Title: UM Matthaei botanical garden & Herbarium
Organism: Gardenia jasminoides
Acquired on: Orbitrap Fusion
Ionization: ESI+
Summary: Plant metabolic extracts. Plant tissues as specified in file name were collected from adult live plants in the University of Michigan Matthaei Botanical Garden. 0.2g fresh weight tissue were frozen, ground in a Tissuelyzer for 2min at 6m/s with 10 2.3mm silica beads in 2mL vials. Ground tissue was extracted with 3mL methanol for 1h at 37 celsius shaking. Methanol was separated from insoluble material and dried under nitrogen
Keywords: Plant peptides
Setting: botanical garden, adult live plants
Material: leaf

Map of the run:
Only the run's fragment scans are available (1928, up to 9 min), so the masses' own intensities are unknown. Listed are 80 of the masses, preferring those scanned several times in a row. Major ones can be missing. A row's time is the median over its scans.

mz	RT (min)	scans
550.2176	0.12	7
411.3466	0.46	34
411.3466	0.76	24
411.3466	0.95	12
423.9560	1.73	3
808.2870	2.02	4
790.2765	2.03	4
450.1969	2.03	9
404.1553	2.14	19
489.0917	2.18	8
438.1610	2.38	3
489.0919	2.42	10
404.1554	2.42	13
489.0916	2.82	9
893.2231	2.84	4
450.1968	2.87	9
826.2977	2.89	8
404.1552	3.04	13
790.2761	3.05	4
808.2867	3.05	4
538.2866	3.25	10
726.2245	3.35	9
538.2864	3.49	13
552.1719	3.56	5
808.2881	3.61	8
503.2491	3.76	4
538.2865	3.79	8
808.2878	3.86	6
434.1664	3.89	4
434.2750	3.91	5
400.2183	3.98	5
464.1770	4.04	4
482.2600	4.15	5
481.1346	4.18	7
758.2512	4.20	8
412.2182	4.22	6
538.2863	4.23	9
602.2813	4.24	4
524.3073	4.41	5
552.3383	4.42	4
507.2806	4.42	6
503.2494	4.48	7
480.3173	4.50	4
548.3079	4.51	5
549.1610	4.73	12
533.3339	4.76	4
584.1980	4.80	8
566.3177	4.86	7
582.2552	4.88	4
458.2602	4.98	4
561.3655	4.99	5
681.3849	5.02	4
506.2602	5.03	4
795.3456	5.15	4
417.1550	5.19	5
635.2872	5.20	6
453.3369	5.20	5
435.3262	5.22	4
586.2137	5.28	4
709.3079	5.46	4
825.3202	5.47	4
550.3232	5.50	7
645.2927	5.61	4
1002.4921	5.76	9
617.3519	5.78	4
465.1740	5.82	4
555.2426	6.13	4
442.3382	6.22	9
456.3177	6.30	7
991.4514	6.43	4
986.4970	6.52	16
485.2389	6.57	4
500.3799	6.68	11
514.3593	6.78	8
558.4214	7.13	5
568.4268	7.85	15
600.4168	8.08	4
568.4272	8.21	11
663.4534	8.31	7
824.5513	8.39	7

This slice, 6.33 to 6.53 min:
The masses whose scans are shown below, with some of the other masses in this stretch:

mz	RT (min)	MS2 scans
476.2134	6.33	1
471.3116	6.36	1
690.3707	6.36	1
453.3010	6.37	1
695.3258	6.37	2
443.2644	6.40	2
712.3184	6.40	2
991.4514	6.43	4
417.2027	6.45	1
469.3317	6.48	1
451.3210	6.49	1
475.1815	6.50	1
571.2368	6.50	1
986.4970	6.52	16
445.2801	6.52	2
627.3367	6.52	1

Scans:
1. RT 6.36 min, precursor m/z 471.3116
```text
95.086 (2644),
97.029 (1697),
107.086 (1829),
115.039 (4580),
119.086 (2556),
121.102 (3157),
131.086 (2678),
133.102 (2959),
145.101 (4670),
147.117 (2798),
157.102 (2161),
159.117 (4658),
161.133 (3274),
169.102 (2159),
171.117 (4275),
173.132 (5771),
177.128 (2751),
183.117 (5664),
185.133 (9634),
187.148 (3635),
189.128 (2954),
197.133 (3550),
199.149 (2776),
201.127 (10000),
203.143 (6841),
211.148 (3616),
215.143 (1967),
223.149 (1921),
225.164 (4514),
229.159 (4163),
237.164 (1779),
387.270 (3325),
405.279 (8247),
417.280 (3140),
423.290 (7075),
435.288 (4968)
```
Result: Tentative composition C29H43O5+. Confidence 0.81.
Annotated peaks:
  95.086 C7H11+
  97.029 C5H5O2+
  107.086 C8H11+
  115.039 C5H7O3+
  119.086 C9H11+
  121.102 C9H13+
  131.086 C10H11+
  133.102 C10H13+
  145.101 C11H13+
  147.117 C11H15+
  157.102 C12H13+
  159.117 C12H15+
  161.133 C12H17+
  169.102 C13H13+
  171.117 C13H15+
  173.132 C13H17+
  177.128 C12H17O+
  183.117 C14H15+
  185.133 C14H17+
  187.148 C14H19+
  189.128 C13H17O+
  197.133 C15H17+
  201.127 C14H17O+
  203.143 C14H19O+
  211.148 C16H19+
  215.143 C15H19O+
  225.164 C17H21+
  229.159 C16H21O+
  237.164 C18H21+
  387.270 C28H35O+
  405.279 C28H37O2+
  417.280 C29H37O2+
  423.290 C28H39O3+
  435.288 C29H39O3+

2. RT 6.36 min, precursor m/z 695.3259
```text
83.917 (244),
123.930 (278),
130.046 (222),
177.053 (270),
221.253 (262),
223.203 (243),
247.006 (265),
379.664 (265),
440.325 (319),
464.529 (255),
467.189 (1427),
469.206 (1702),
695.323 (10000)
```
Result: Tentative composition C33H52NaO14+. Confidence 0.61.
Annotated peaks:
  177.053 C8H10NaO3+
  223.203 C13H28NaO+
  247.006 C6H8NaO9+
  440.325 C27H45NaO3+•
  467.189 C21H32NaO10+
  469.206 C23H33O10+
  695.323 C33H52NaO14+ precursor

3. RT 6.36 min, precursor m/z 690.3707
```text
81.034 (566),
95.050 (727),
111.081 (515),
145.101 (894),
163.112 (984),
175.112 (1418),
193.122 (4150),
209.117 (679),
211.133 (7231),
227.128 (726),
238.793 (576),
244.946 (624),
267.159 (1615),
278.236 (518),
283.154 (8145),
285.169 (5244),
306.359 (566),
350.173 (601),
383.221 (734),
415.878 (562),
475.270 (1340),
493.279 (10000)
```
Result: Likely formula C33H52O14 ([M+NH4]+, ion C33H56NO14+). Confidence 0.98.
Annotated peaks:
  81.034 C5H5O+
  95.050 C6H7O+
  111.081 C7H11O+
  145.101 C11H13+
  163.112 C11H15O+
  175.112 C12H15O+
  193.122 C12H17O2+
  209.117 C12H17O3+
  211.133 C12H19O3+
  227.128 C12H19O4+
  267.159 C15H23O4+
  283.154 C15H23O5+
  285.169 C15H25O5+
  493.279 C27H41O8+

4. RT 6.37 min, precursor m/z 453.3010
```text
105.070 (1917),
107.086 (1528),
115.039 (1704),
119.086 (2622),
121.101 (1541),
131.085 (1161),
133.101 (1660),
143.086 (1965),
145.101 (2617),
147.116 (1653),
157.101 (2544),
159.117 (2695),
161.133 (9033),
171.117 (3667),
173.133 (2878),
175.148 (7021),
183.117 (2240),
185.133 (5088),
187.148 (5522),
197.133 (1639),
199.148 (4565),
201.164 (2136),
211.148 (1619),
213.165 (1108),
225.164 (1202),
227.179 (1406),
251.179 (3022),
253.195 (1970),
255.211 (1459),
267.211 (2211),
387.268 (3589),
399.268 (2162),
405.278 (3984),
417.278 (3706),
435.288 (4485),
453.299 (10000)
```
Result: Tentative composition C29H41O4+. Confidence 0.74.
Annotated peaks:
  105.070 C8H9+
  107.086 C8H11+
  115.039 C5H7O3+
  119.086 C9H11+
  121.101 C9H13+
  131.085 C10H11+
  133.101 C10H13+
  143.086 C11H11+
  145.101 C11H13+
  147.116 C11H15+
  157.101 C12H13+
  159.117 C12H15+
  161.133 C12H17+
  171.117 C13H15+
  173.133 C13H17+
  175.148 C13H19+
  183.117 C14H15+
  185.133 C14H17+
  187.148 C14H19+
  197.133 C15H17+
  199.148 C15H19+
  201.164 C15H21+
  211.148 C16H19+
  213.165 C16H21+
  225.164 C17H21+
  227.179 C17H23+
  251.179 C19H23+
  253.195 C19H25+
  255.211 C19H27+
  267.211 C20H27+
  387.268 C28H35O+
  399.268 C29H35O+
  405.278 C28H37O2+
  417.278 C29H37O2+
  435.288 C29H39O3+
  453.299 C29H41O4+ precursor

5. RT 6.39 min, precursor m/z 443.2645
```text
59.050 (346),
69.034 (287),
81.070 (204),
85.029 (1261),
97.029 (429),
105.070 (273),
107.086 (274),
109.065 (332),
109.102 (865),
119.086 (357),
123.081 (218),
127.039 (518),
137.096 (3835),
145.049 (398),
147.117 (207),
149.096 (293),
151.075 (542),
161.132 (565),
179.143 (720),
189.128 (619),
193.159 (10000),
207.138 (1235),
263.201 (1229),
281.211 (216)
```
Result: Likely formula C23H38O8 ([M+H]+, ion C23H39O8+). Confidence 0.83.
Annotated peaks:
  85.029 C4H5O2+
  97.029 C5H5O2+
  109.102 C8H13+
  127.039 C6H7O3+
  137.096 C9H13O+
  151.075 C9H11O2+
  161.132 C12H17+
  179.143 C12H19O+
  189.128 C13H17O+
  193.159 C13H21O+
  207.138 C13H19O2+
  263.201 C17H27O2+

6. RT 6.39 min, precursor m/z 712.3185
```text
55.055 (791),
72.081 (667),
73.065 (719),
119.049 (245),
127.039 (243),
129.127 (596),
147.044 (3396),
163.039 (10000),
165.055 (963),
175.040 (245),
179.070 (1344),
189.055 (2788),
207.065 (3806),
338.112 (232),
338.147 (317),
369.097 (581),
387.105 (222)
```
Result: Candidate ion formulas, none certain: C34H50NO15+, score 0.64. Under C34H50NO15+: fragments: 369.097 C20H17O7+, 207.065 C11H11O4+, 189.055 C11H9O3+, 179.070 C10H11O3+, 165.055 C9H9O3+, 163.039 C9H7O3+, 147.044 C9H7O2+, 129.127 C8H17O+, 73.065 C4H9O+, 55.055 C4H7+.

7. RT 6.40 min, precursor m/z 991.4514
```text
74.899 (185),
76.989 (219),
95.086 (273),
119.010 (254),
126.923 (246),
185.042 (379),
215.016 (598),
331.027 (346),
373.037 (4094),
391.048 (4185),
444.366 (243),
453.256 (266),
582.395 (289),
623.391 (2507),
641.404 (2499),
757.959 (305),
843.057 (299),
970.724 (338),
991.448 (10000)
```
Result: Tentatively COC1(C(=O)O)OC2C(C(=O)O)OC(OC3CCC4(C)C(CCC5(C)C4CC=C4C6CC(C)(C)CCC6(C(=O)OC6OC(CO)C(O)C(O)C6O)CCC45C)C3(C)C)C(O)C2OC1OCC(=O)O or a related isomer (C48H72O20, [M+Na]+). Confidence 0.51. Likely class: Prenol lipids.
Annotated peaks:
  95.086 C7H11+
  119.010 C5H4NaO2+
  185.042 C6H10NaO5+
  215.016 C6H8NaO7+
  331.027 C10H12NaO11+
  373.037 C12H14NaO12+
  391.048 C12H16NaO13+
  623.391 C36H56NaO7+
  991.448 C48H72NaO20+ precursor

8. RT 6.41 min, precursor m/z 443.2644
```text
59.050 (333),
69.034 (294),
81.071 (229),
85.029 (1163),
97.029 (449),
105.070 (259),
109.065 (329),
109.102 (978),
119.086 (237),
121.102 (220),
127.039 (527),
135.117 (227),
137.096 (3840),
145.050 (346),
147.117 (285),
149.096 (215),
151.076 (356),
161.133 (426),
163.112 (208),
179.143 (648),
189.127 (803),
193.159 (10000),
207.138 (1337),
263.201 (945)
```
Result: Likely formula C23H38O8 ([M+H]+, ion C23H39O8+). Confidence 0.83.
Annotated peaks:
  85.029 C4H5O2+
  97.029 C5H5O2+
  109.102 C8H13+
  127.039 C6H7O3+
  137.096 C9H13O+
  161.133 C12H17+
  179.143 C12H19O+
  189.127 C13H17O+
  193.159 C13H21O+
  207.138 C13H19O2+
  263.201 C17H27O2+

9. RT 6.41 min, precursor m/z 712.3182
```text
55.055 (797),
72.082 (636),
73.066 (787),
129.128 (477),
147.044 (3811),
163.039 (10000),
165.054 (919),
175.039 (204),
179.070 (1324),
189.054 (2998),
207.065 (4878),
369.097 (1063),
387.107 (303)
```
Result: Candidate ion formulas, none certain: C34H50NO15+, score 0.78. Under C34H50NO15+: peaks explained: 369.097 C20H17O7+, 207.065 C11H11O4+, 189.054 C11H9O3+, 179.070 C10H11O3+, 165.054 C9H9O3+, 163.039 C9H7O3+, 147.044 C9H7O2+, 129.128 C8H17O+, 73.066 C4H9O+.

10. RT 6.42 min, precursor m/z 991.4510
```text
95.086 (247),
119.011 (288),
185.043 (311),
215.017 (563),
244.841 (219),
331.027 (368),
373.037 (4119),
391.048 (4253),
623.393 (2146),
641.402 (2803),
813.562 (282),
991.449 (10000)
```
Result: Tentatively COC1(C(=O)O)OC2C(C(=O)O)OC(OC3CCC4(C)C(CCC5(C)C4CC=C4C6CC(C)(C)CCC6(C(=O)OC6OC(CO)C(O)C(O)C6O)CCC45C)C3(C)C)C(O)C2OC1OCC(=O)O or a related isomer (C48H72O20, [M+Na]+). Confidence 0.51. Likely class: Prenol lipids.
Annotated peaks:
  95.086 C7H11+
  119.011 C5H4NaO2+
  185.043 C6H10NaO5+
  331.027 C10H12NaO11+
  373.037 C12H14NaO12+
  391.048 C12H16NaO13+
  641.402 C36H58NaO8+
  991.449 C48H72NaO20+ precursor

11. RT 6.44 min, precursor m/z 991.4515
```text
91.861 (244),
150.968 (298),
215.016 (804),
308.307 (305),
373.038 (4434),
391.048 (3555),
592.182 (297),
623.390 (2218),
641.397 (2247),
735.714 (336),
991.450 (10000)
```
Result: Tentatively COC1(C(=O)O)OC2C(C(=O)O)OC(OC3CCC4(C)C(CCC5(C)C4CC=C4C6CC(C)(C)CCC6(C(=O)OC6OC(CO)C(O)C(O)C6O)CCC45C)C3(C)C)C(O)C2OC1OCC(=O)O or a related isomer (C48H72O20, [M+Na]+). Confidence 0.51.
Annotated peaks:
  215.016 C6H8NaO7+
  373.038 C12H14NaO12+
  391.048 C12H16NaO13+
  623.390 C36H56NaO7+
  991.450 C48H72NaO20+ precursor

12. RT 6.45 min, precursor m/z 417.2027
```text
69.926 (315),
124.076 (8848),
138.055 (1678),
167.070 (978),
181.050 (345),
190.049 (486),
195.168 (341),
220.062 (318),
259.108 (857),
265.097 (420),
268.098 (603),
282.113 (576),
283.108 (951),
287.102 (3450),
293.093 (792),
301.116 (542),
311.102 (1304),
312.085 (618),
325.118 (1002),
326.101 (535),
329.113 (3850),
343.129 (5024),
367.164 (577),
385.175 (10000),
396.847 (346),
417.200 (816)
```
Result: Likely formula C22H28N2O6 ([M+H]+, ion C22H29N2O6+). Confidence 0.76.
Annotated peaks:
  124.076 C7H10NO+
  138.055 C7H8NO2+
  167.070 C9H11O3+
  190.049 C10H8NO3+
  259.108 C14H15N2O3+
  268.098 C16H14NO3+
  282.113 C17H16NO3+
  283.108 C16H15N2O3+
  287.102 C15H15N2O4+
  329.113 C17H17N2O5+
  343.129 C18H19N2O5+
  367.164 C21H23N2O4+
  385.175 C21H25N2O5+
  417.200 C22H29N2O6+ precursor

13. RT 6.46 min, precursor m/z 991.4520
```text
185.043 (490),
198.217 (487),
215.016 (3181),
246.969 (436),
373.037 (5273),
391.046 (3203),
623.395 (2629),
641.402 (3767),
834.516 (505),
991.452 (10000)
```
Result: Tentatively COC1(C(=O)O)OC2C(C(=O)O)OC(OC3CCC4(C)C(CCC5(C)C4CC=C4C6CC(C)(C)CCC6(C(=O)OC6OC(CO)C(O)C(O)C6O)CCC45C)C3(C)C)C(O)C2OC1OCC(=O)O or a related isomer (C48H72O20, [M+Na]+). Confidence 0.51. Likely class: Prenol lipids.
Annotated peaks:
  185.043 C6H10NaO5+
  215.016 C6H8NaO7+
  373.037 C12H14NaO12+
  391.046 C21H11O8+
  623.395 C38H55O7+
  641.402 C36H58NaO8+
  991.452 C48H72NaO20+ precursor

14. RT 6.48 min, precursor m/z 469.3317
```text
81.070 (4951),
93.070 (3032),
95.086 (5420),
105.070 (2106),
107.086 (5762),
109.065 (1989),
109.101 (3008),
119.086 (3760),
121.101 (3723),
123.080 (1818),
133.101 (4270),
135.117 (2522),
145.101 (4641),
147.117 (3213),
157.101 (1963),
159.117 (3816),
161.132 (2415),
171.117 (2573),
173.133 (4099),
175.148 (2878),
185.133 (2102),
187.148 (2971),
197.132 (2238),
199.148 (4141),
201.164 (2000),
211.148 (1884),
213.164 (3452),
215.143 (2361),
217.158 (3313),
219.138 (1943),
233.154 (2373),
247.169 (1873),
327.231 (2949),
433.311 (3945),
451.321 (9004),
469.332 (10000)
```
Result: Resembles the [M+H-H2O]+ spectrum of Asiatic Acid (CC1CCC2(C(=O)O)CCC3(C)C(=CCC4C5(C)CC(O)C(O)C(C)(CO)C5CCC43C)C2C1C, m/z 471.3469); the precursor differs by -H2. Ion formula C30H45O4+. The scaffold is a hypothesis.
Annotated peaks:
  81.070 C6H9+
  93.070 C7H9+
  95.086 C7H11+
  105.070 C8H9+
  107.086 C8H11+
  109.101 C8H13+
  119.086 C9H11+
  121.101 C9H13+
  123.080 C8H11O+
  133.101 C10H13+
  135.117 C10H15+
  145.101 C11H13+
  147.117 C11H15+
  157.101 C12H13+
  159.117 C12H15+
  161.132 C12H17+
  171.117 C13H15+
  173.133 C13H17+
  175.148 C13H19+
  185.133 C14H17+
  187.148 C14H19+
  197.132 C15H17+
  199.148 C15H19+
  201.164 C15H21+
  211.148 C16H19+
  213.164 C16H21+
  217.158 C15H21O+
  247.169 C16H23O2+
  433.311 C30H41O2+
  451.321 C30H43O3+
  469.332 C30H45O4+ precursor

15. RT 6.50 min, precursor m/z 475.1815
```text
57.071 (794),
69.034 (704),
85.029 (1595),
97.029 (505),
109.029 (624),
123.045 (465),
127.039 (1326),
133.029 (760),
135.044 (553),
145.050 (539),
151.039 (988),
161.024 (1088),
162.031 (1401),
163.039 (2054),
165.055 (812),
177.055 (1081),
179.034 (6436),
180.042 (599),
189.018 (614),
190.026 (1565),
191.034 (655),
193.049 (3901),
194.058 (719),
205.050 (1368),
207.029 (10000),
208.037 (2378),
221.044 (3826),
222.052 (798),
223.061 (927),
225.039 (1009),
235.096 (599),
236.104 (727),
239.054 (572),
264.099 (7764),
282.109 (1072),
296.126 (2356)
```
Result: Tentative composition C21H31O12+. Confidence 0.59.
Annotated peaks:
  57.071 C4H9+
  69.034 C4H5O+
  85.029 C4H5O2+
  97.029 C5H5O2+
  109.029 C6H5O2+
  123.045 C7H7O2+
  127.039 C6H7O3+
  133.029 C8H5O2+
  135.044 C8H7O2+
  145.050 C6H9O4+
  151.039 C8H7O3+
  161.024 C9H5O3+
  162.031 C9H6O3+•
  163.039 C9H7O3+
  165.055 C9H9O3+
  177.055 C10H9O3+
  179.034 C9H7O4+
  190.026 C10H6O4+•
  191.034 C10H7O4+
  193.049 C10H9O4+
  205.050 C11H9O4+
  207.029 C10H7O5+
  208.037 C10H8O5+•
  221.044 C11H9O5+
  223.061 C11H11O5+
  225.039 C10H9O6+
  235.096 C13H15O4+
  239.054 C11H11O6+
  264.099 C14H16O5+•
  282.109 C14H18O6+•
  296.126 C15H20O6+•

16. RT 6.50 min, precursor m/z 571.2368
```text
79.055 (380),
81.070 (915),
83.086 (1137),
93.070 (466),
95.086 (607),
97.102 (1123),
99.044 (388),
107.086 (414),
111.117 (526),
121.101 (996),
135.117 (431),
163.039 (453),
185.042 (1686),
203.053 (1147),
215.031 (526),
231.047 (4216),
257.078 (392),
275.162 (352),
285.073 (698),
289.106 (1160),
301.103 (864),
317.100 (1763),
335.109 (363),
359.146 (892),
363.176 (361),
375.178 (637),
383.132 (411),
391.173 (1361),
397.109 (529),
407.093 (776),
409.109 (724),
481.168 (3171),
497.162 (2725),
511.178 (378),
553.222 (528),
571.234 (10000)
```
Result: Tentative composition C25H40NaO13+. Confidence 0.57.
Annotated peaks:
  79.055 C6H7+
  81.070 C6H9+
  83.086 C6H11+
  93.070 C7H9+
  95.086 C7H11+
  97.102 C7H13+
  99.044 C5H7O2+
  107.086 C8H11+
  111.117 C8H15+
  121.101 C9H13+
  135.117 C10H15+
  163.039 C9H7O3+
  185.042 C6H10NaO5+
  203.053 C6H12NaO6+
  231.047 C7H12NaO7+
  257.078 C13H14NaO4+
  275.162 C15H24NaO3+
  317.100 C15H18NaO6+
  359.146 C18H24NaO6+
  375.178 C19H28NaO6+
  383.132 C16H24NaO9+
  391.173 C19H28NaO7+
  481.168 C21H30NaO11+
  497.162 C21H30NaO12+
  511.178 C22H32NaO12+
  571.234 C25H40NaO13+ precursor

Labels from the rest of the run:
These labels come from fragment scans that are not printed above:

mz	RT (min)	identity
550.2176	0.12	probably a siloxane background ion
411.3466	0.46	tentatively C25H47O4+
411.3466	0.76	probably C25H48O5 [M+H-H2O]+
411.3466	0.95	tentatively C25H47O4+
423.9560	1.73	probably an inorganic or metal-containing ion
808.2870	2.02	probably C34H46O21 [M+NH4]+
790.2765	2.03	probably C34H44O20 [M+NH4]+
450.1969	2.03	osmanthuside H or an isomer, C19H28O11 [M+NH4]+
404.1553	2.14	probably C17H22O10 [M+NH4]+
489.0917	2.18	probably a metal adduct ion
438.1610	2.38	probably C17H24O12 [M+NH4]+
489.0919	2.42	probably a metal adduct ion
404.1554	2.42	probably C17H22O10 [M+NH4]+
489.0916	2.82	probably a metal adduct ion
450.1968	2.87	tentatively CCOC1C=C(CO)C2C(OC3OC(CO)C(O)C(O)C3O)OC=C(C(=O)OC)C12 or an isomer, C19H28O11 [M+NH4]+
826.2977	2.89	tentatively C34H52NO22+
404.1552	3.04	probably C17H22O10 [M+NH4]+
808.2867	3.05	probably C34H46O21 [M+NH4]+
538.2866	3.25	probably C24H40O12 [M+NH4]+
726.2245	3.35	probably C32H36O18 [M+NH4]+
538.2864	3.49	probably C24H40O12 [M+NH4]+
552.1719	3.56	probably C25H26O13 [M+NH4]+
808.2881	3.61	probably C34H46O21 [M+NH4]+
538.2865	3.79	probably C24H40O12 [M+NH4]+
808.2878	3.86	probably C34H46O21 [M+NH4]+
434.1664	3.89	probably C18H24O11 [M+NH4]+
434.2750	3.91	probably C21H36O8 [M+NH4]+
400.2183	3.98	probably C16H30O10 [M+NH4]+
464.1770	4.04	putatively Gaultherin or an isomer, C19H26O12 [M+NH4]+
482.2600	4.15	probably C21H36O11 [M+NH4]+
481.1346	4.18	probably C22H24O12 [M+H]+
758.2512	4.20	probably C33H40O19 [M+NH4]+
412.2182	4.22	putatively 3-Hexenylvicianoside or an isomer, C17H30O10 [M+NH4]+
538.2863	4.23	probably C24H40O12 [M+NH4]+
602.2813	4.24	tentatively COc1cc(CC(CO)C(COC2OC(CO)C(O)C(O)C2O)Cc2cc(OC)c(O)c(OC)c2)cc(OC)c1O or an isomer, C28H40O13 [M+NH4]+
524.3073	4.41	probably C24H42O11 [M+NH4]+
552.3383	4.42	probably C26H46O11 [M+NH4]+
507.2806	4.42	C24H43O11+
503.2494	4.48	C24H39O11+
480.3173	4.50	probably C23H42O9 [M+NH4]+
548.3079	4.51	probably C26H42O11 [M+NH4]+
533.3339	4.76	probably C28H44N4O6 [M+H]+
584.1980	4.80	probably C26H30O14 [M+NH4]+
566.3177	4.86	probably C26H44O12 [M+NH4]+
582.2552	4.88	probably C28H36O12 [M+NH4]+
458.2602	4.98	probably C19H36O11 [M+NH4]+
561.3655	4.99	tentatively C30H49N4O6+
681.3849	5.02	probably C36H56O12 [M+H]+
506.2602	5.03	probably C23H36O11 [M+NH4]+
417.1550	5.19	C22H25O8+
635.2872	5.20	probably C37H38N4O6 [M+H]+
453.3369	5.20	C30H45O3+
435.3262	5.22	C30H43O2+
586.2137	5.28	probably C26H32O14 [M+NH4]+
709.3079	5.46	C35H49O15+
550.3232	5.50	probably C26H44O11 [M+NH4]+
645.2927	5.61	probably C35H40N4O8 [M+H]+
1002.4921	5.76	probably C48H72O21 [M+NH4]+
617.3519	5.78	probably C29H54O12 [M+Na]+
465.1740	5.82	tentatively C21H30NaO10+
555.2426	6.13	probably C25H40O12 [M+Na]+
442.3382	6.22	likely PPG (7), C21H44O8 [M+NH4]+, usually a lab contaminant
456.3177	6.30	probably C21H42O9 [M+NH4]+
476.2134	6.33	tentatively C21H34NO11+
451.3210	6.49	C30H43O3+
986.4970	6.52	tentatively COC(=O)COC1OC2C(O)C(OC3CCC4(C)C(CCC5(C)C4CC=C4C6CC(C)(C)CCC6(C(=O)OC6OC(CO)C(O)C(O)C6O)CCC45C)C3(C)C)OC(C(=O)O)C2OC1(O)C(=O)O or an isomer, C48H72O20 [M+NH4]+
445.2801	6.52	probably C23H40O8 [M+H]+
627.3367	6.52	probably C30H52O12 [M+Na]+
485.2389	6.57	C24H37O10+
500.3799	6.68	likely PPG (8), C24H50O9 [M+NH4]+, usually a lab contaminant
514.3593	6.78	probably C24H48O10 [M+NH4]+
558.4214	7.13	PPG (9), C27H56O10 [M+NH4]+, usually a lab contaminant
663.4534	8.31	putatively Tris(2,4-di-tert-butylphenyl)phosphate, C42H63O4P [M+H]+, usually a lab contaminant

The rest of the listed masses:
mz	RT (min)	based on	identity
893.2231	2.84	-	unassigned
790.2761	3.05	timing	probably [2M+NH4]+ of the molecule that gives 404.1552 (C17H22O10)
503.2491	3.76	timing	probably [M+H-H2O]+ of the molecule that gives 538.2865 (C24H40O12)
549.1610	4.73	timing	probably [M+H-H2O]+ of the molecule that gives 584.1980 (C26H30O14)
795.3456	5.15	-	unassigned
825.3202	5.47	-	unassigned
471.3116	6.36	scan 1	tentatively C29H43O5+
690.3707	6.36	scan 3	probably C33H52O14 [M+NH4]+
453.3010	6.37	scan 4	tentatively C29H41O4+
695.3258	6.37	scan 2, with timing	probably [M+Na]+ of the molecule that gives 690.3707 (C33H52O14)
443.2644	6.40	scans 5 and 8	probably C23H38O8 [M+H]+
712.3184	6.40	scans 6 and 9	unassigned
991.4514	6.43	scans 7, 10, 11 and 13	tentatively COC1(C(=O)O)OC2C(C(=O)O)OC(OC3CCC4(C)C(CCC5(C)C4CC=C4C6CC(C)(C)CCC6(C(=O)OC6OC(CO)C(O)C(O)C6O)CCC45C)C3(C)C)C(O)C2OC1OCC(=O)O or an isomer, C48H72O20 [M+Na]+
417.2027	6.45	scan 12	probably C22H28N2O6 [M+H]+
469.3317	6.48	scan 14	C30H45O4+
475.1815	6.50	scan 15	tentatively C21H31O12+
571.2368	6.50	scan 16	tentatively C25H40NaO13+
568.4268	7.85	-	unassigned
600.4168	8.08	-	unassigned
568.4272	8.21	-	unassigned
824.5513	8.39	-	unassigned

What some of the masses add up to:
- At 3.04 min, 2 masses probably come from one molecule, C17H22O10: 404.1552 [M+NH4]+ and 790.2761 [2M+NH4]+.
- At 3.79 min, 2 masses probably come from one molecule, C24H40O12: 538.2865 [M+NH4]+ and 503.2491 [M+H-H2O]+.
- At 4.80 min, 2 masses probably come from one molecule, C26H30O14: 584.1980 [M+NH4]+ and 549.1610 [M+H-H2O]+.
- At 6.36 min, 2 masses probably come from one molecule, C33H52O14: 690.3707 [M+NH4]+ and 695.3258 [M+Na]+.